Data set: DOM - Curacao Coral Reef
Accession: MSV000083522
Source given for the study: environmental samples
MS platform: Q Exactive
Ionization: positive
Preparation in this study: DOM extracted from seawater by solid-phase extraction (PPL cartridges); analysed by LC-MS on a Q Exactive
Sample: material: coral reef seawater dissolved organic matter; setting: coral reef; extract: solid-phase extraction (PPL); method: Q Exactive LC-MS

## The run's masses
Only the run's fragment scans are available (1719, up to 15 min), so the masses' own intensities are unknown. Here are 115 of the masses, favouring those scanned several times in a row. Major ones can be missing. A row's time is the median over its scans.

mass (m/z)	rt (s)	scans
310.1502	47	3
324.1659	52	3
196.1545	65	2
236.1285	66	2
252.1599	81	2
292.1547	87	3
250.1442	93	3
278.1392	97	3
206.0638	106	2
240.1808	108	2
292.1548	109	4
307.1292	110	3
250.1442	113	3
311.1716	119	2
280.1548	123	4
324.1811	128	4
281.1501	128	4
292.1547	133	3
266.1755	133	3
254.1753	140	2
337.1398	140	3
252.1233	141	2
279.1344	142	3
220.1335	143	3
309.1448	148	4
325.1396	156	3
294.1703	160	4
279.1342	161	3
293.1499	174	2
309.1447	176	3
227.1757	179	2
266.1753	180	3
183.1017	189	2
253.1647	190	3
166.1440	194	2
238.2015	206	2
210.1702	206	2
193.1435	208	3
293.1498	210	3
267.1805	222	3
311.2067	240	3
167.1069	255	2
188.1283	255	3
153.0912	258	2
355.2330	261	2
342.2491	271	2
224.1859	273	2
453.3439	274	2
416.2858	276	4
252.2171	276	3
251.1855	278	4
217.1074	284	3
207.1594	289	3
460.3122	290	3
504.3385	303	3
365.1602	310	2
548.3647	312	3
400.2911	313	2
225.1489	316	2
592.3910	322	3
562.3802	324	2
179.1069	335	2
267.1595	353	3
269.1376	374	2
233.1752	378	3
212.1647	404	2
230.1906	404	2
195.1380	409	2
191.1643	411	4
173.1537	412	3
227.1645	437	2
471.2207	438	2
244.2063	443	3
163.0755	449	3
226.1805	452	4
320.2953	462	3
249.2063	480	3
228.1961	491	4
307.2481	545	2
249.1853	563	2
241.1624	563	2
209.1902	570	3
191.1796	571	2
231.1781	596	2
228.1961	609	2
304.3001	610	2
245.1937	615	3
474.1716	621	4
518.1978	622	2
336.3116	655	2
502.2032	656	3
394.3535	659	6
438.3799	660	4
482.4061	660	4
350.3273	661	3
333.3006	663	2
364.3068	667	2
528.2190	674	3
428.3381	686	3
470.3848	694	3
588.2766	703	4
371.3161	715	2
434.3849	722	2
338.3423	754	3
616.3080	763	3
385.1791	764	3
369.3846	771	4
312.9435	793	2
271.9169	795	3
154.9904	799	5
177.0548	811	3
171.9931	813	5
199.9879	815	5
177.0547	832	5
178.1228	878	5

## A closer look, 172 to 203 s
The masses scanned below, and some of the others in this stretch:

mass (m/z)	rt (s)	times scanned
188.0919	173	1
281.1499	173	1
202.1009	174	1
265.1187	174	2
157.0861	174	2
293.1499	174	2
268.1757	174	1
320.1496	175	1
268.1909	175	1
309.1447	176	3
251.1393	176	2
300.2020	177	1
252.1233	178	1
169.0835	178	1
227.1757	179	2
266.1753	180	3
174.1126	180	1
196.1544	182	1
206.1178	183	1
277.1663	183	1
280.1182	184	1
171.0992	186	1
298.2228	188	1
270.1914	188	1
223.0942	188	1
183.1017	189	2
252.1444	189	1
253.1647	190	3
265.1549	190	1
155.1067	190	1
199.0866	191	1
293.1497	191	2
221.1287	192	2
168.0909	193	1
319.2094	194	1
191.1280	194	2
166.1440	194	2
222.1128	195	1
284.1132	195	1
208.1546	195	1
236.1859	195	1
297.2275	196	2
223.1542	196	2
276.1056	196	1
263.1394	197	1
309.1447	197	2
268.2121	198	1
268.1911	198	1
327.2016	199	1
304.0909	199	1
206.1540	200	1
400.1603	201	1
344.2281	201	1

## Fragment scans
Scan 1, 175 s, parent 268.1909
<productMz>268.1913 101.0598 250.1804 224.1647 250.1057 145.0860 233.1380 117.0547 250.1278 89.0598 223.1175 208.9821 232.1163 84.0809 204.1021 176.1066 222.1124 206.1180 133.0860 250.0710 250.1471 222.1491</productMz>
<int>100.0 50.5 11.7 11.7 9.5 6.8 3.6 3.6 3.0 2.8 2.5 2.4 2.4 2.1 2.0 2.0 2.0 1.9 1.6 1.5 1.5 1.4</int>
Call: Fragments: 250.1804 C15H24NO2+, 224.1647 C13H22NO2+, 101.0598 C5H9O2+. Ion formula C15H26NO3+; adduct and structure open.

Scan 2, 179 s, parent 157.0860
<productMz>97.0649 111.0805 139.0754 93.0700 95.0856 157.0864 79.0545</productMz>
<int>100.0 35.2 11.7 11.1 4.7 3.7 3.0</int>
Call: Assigned product ions: 139.0754 C8H11O2+, 111.0805 C7H11O+, 97.0649 C6H9O+, 95.0856 C7H11+, 93.0700 C7H9+. Ion formula C8H13O3+; adduct and structure open. Likely class: Lactones.

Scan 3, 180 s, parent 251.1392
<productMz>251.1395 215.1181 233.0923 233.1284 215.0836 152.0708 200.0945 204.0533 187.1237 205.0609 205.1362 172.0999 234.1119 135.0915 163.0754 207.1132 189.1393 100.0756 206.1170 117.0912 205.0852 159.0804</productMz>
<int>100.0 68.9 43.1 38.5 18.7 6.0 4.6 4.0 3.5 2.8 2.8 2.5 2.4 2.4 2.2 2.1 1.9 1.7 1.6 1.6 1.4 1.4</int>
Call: Mass differences fit H2O to 233.1284, 2 H2O to 215.1181. Assigned product ions: 233.1284 C13H17N2O2+, 215.1181 C13H15N2O+, 187.1237 C12H15N2+, 152.0708 C8H10NO2+. Best ion formula, uncertain: C13H19N2O3+.
Structure candidates for C13H18N2O3 [M+H]+, most likely first: Cladosin C (major tautomer), CC(C)=C1NC(=O)C(C(=N)C=CCC(C)O)=C1O: 26%; none of these: 74%

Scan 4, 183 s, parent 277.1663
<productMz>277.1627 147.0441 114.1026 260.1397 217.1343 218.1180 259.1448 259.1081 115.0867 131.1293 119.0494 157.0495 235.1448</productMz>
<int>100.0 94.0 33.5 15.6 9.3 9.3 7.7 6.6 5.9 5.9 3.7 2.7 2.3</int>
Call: Assigned ions: 260.1397 C14H18N3O2+, 218.1180 C13H16NO2+, 217.1343 C13H17N2O+, 147.0441 C9H7O2+, 115.0867 C5H11N2O+, 114.1026 C5H12N3+. [M+H]+ of C14H20N4O2. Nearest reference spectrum Coumaroyl agmatine, NC(N)=NCCCCNC(=O)C=Cc1ccc(O)cc1; the fit is partial, so an isomer is as likely.

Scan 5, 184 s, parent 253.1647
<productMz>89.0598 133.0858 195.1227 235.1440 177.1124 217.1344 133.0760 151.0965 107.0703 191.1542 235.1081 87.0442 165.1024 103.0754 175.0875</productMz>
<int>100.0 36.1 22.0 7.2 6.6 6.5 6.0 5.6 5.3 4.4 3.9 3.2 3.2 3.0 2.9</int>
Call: Fragment formulas: 133.0858 C6H13O3+, 89.0598 C4H9O2+. Ion C11H25O6+, likely [M+H]+ of C11H24O6; structure open. Likely class: Organooxygen compounds.

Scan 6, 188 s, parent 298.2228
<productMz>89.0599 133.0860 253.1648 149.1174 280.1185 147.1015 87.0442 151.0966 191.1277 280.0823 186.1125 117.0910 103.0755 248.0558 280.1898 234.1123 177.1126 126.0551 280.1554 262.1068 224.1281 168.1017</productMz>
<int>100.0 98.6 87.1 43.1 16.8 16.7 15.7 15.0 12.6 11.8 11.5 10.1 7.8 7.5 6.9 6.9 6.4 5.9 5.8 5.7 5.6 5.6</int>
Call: Peaks explained: 253.1648 C11H25O6+, 149.1174 C7H17O3+, 147.1015 C7H15O3+, 133.0860 C6H13O3+, 89.0599 C4H9O2+, 87.0442 C4H7O2+. Ion C13H32NO6+, likely [M+NH4]+ of C13H28O6; structure open.

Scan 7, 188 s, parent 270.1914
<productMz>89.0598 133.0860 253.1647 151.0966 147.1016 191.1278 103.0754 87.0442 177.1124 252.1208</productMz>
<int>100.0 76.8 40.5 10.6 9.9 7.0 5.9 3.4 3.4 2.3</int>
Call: Elutes with scan 5, and the two masses fit one molecule, C11H24O6, as [M+H]+ there and [M+NH4]+ here. So this ion is probably C11H28NO6+.
Structure candidates for C11H24O6 [M+NH4]+, most likely first: CC(CO)OCCOCCOCCOCCO (in silico): 10%; CC(O)COCCOCCOCCOCCO: 10%; 2,5,8,11,14-Pentaoxahexadecan-16-ol, COCCOCCOCCOCCOCCO: 7%; none of these: 73%

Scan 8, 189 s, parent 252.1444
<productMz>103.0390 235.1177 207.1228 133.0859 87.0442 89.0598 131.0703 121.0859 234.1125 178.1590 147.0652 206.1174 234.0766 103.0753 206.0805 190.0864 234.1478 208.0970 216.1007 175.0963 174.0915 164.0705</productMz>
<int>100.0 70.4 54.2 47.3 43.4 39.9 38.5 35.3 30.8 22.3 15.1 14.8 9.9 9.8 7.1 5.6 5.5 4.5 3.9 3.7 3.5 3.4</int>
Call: Assigned product ions: 235.1177 C10H19O6+, 207.1228 C9H19O5+, 133.0859 C6H13O3+, 103.0390 C4H7O3+, 89.0598 C4H9O2+, 87.0442 C4H7O2+. Ion C10H22NO6+, likely [M+NH4]+ of C10H18O6; structure open.
Structure candidates for C10H18O6 [M+NH4]+, most likely first: O=C1COCCOCCOCCOCCO1 (in silico): 17%; OCCOC=COC=COCCOCCO: 8%; none of these: 75%

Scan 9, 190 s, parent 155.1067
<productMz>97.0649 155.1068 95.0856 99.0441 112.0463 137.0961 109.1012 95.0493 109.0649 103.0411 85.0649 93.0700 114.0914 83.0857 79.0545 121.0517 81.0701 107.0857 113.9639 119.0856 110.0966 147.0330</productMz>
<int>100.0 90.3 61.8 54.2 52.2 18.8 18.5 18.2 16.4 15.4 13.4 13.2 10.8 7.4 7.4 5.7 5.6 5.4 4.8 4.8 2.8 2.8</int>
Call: Assigned product ions: 137.0961 C9H13O+, 99.0441 C5H7O2+, 97.0649 C6H9O+, 95.0856 C7H11+. Ion formula C9H15O2+; adduct and structure open. Possibly formed in the source.

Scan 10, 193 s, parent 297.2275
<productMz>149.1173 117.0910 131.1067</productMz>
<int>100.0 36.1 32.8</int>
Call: Peaks explained: 149.1173 C7H17O3+, 131.1067 C7H15O2+, 117.0910 C6H13O2+. Ion formula C14H33O6+; adduct and structure open.

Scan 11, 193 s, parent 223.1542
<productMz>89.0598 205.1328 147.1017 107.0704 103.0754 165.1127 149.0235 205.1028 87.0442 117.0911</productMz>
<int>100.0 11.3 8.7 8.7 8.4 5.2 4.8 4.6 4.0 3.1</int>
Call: Fragments: 147.1017 C7H15O3+, 89.0598 C4H9O2+. Ion C10H23O5+, likely [M+H]+ of C10H22O5; structure open. Likely class: Organooxygen compounds.
Structure candidates for C10H22O5 [M+H]+, most likely first: CC(O)COC(C)COCCOCCO (in silico): 16%; 2-[2-[2-(2-hydroxyethoxy)ethoxy]propoxy]propan-1-ol, CC(CO)OCC(C)OCCOCCO: 8%; CC(CO)OC(C)COCCOCCO (in silico): 3%; none of these: 73%

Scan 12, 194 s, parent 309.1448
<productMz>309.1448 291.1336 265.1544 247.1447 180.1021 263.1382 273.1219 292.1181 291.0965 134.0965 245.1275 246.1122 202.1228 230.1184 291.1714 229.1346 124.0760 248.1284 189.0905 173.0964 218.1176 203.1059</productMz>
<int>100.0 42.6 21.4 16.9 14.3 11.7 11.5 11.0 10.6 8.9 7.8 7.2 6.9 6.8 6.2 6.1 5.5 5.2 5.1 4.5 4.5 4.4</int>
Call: Assigned product ions: 291.1336 C15H19N2O4+, 265.1544 C14H21N2O3+. Ion formula C15H21N2O5+; adduct and structure open.

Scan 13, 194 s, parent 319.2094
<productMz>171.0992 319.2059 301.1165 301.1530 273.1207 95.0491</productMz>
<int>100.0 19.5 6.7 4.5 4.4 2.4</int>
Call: Ion formula C14H32NaO6+; adduct and structure open. This ion alone may not settle the call.

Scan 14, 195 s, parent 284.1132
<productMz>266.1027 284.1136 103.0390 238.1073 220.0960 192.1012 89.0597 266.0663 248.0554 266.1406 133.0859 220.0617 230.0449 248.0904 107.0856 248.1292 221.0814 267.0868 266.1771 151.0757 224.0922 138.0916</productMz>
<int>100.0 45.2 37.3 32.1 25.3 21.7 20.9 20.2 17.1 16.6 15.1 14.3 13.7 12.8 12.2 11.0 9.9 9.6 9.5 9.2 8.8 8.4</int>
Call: Mass differences fit H2O to 266.1027, CH2O2 to 238.1073, CH2O2 + H2O to 220.0960. Peaks explained: 266.1027 C13H16NO5+, 238.1073 C12H16NO4+, 103.0390 C4H7O3+. Ion C13H18NO6+, likely [M+H]+ of C13H17NO6; structure open.

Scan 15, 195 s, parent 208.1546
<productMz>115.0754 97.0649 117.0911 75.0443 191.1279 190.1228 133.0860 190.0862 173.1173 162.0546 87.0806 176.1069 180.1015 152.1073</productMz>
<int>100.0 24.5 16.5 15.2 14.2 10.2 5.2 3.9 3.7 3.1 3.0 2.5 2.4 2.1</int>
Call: Assigned ions: 191.1279 C9H19O4+, 133.0860 C6H13O3+, 117.0911 C6H13O2+, 115.0754 C6H11O2+, 97.0649 C6H9O+, 75.0443 C3H7O2+. Ion formula C9H22NO4+; adduct and structure open.

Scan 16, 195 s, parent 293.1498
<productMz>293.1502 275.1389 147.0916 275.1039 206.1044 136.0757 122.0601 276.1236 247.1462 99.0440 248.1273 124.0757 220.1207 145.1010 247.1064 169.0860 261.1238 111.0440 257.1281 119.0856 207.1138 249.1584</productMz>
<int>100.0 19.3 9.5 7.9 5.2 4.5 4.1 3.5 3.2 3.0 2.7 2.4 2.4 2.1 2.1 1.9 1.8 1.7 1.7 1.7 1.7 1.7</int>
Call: Peaks explained: 275.1389 C15H19N2O3+, 147.0916 C9H11N2+, 136.0757 C8H10NO+. Ion formula C15H21N2O4+; adduct and structure open.

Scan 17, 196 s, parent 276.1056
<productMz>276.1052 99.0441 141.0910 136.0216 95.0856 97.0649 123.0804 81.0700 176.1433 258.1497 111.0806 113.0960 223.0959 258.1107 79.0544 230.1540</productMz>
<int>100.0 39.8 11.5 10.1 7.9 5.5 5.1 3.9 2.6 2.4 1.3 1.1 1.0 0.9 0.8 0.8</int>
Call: Assigned ions: 141.0910 C8H13O2+, 136.0216 C7H6NS+, 99.0441 C5H7O2+. Best ion formula, uncertain: C15H18NO2S+.

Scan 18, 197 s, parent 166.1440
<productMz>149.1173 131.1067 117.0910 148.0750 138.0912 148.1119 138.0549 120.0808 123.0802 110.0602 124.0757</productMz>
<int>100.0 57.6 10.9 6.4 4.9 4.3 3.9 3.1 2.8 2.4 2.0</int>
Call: Fragment formulas: 149.1173 C7H17O3+, 131.1067 C7H15O2+. Ion C7H20NO3+, likely [M+NH4]+ of C7H16O3; structure open.

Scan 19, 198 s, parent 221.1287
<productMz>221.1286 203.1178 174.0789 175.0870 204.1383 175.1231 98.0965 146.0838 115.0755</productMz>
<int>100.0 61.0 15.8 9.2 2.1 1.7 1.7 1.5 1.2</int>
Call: Assigned ions: 203.1178 C12H15N2O+, 175.0870 C10H11N2O+. Ion C12H17N2O2+, likely [M+H]+ of C12H16N2O2; structure open.

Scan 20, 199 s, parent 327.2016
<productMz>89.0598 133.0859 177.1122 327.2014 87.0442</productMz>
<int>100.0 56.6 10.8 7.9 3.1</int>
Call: Fragment formulas: 177.1122 C8H17O4+, 133.0859 C6H13O3+, 89.0598 C4H9O2+. Ion formula C14H31O8+; adduct and structure open. Likely class: Organooxygen compounds.

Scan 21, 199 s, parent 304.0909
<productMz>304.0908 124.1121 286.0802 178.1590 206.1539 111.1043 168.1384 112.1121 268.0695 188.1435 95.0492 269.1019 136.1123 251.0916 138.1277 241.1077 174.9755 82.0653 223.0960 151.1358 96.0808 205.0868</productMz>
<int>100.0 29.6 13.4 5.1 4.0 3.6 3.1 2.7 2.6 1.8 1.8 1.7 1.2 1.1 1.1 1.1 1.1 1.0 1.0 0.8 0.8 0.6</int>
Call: Mass differences fit H2O to 286.0802. Best ion formula, uncertain: C13H23BrNO2+.
Structure candidates for C13H22BrNO2 [M+H]+, most likely first: O=C(CCBr)OCC1CCCN2CCCCC12: 19%; CC1CC(O)(C(=O)CBr)C2CCCCC2N1C: 4%; none of these: 77%

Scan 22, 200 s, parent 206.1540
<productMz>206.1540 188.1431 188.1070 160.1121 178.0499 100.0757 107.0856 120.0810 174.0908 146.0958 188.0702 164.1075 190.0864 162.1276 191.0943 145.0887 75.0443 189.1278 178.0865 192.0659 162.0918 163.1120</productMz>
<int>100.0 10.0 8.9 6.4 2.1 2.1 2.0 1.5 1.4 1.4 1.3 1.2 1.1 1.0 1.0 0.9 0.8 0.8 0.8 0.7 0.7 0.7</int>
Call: Mass differences fit H2O to 188.1431, C3H6 to 164.1075, C2H6O to 160.1121. Ion C13H20NO+, likely [M+H]+ of C13H19NO; structure open.

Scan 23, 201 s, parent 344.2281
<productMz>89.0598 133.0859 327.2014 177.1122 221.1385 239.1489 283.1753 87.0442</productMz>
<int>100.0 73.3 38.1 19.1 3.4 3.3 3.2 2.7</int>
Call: C14H30O8, seen as [M+NH4]+; assigned to heptaethylene glycol, OCCOCCOCCOCCOCCOCCOCCO.
Structure candidates for C14H30O8 [M+NH4]+, most likely first: heptaethylene glycol, OCCOCCOCCOCCOCCOCCOCCO: 96%; none of these: 4%

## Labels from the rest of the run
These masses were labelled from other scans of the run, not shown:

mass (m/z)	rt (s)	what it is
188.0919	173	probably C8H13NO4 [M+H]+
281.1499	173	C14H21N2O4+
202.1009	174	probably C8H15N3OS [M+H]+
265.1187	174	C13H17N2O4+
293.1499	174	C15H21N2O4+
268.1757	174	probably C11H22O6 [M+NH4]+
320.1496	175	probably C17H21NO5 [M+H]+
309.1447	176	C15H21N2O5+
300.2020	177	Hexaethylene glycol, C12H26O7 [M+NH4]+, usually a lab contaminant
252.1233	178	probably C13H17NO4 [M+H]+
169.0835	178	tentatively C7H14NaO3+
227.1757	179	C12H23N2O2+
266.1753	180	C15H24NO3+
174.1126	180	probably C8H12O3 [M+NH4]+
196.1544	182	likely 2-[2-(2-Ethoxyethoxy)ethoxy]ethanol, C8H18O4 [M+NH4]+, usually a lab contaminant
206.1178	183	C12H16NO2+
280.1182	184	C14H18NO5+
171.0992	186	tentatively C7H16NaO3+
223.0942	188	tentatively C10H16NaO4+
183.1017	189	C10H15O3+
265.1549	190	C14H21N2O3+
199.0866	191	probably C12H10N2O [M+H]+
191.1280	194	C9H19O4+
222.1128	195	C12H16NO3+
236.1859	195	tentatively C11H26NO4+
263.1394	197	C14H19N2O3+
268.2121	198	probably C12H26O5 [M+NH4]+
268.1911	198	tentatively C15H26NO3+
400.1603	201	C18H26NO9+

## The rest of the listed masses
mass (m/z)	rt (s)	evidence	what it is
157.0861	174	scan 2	C8H13O3+
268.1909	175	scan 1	C15H26NO3+
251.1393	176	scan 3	tentatively C13H19N2O3+
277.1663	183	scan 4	tentatively Coumaroyl agmatine or an isomer, C14H20N4O2 [M+H]+
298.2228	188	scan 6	probably C13H28O6 [M+NH4]+
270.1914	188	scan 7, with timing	probably [M+NH4]+ of the molecule that gives 253.1647 (C11H24O6)
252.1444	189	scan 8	probably C10H18O6 [M+NH4]+
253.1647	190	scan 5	probably C11H24O6 [M+H]+
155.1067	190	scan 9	C9H15O2+
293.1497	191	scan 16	C15H21N2O4+
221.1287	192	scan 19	probably C12H16N2O2 [M+H]+
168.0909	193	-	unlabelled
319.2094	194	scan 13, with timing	probably [2M+Na]+ of the molecule that gives 166.1440 (C7H16O3)
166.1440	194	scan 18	probably C7H16O3 [M+NH4]+
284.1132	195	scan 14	probably C13H17NO6 [M+H]+
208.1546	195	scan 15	C9H22NO4+
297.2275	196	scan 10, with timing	probably [2M+H]+ of the molecule that gives 166.1440 (C7H16O3)
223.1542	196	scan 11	probably C10H22O5 [M+H]+, in a PEG-type series, so probably a contaminant
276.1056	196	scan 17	tentatively C15H18NO2S+
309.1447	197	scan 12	C15H21N2O5+
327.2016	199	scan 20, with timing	probably [M+H]+ of the molecule that gives 344.2281 (heptaethylene glycol), usually a lab contaminant
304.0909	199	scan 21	tentatively C13H23BrNO2+
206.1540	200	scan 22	probably C13H19NO [M+H]+
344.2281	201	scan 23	heptaethylene glycol, C14H30O8 [M+NH4]+, usually a lab contaminant

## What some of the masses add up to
- At 190 s, 2 masses probably come from one molecule, C11H24O6: 253.1647 [M+H]+ and 270.1914 [M+NH4]+.
- At 194 s, 3 masses probably come from one molecule, C7H16O3: 166.1440 [M+NH4]+, 297.2275 [2M+H]+ and 319.2094 [2M+Na]+.
- At 201 s, 2 masses probably come from one molecule, heptaethylene glycol (C14H30O8), usually a lab contaminant: 344.2281 [M+NH4]+ and 327.2016 [M+H]+.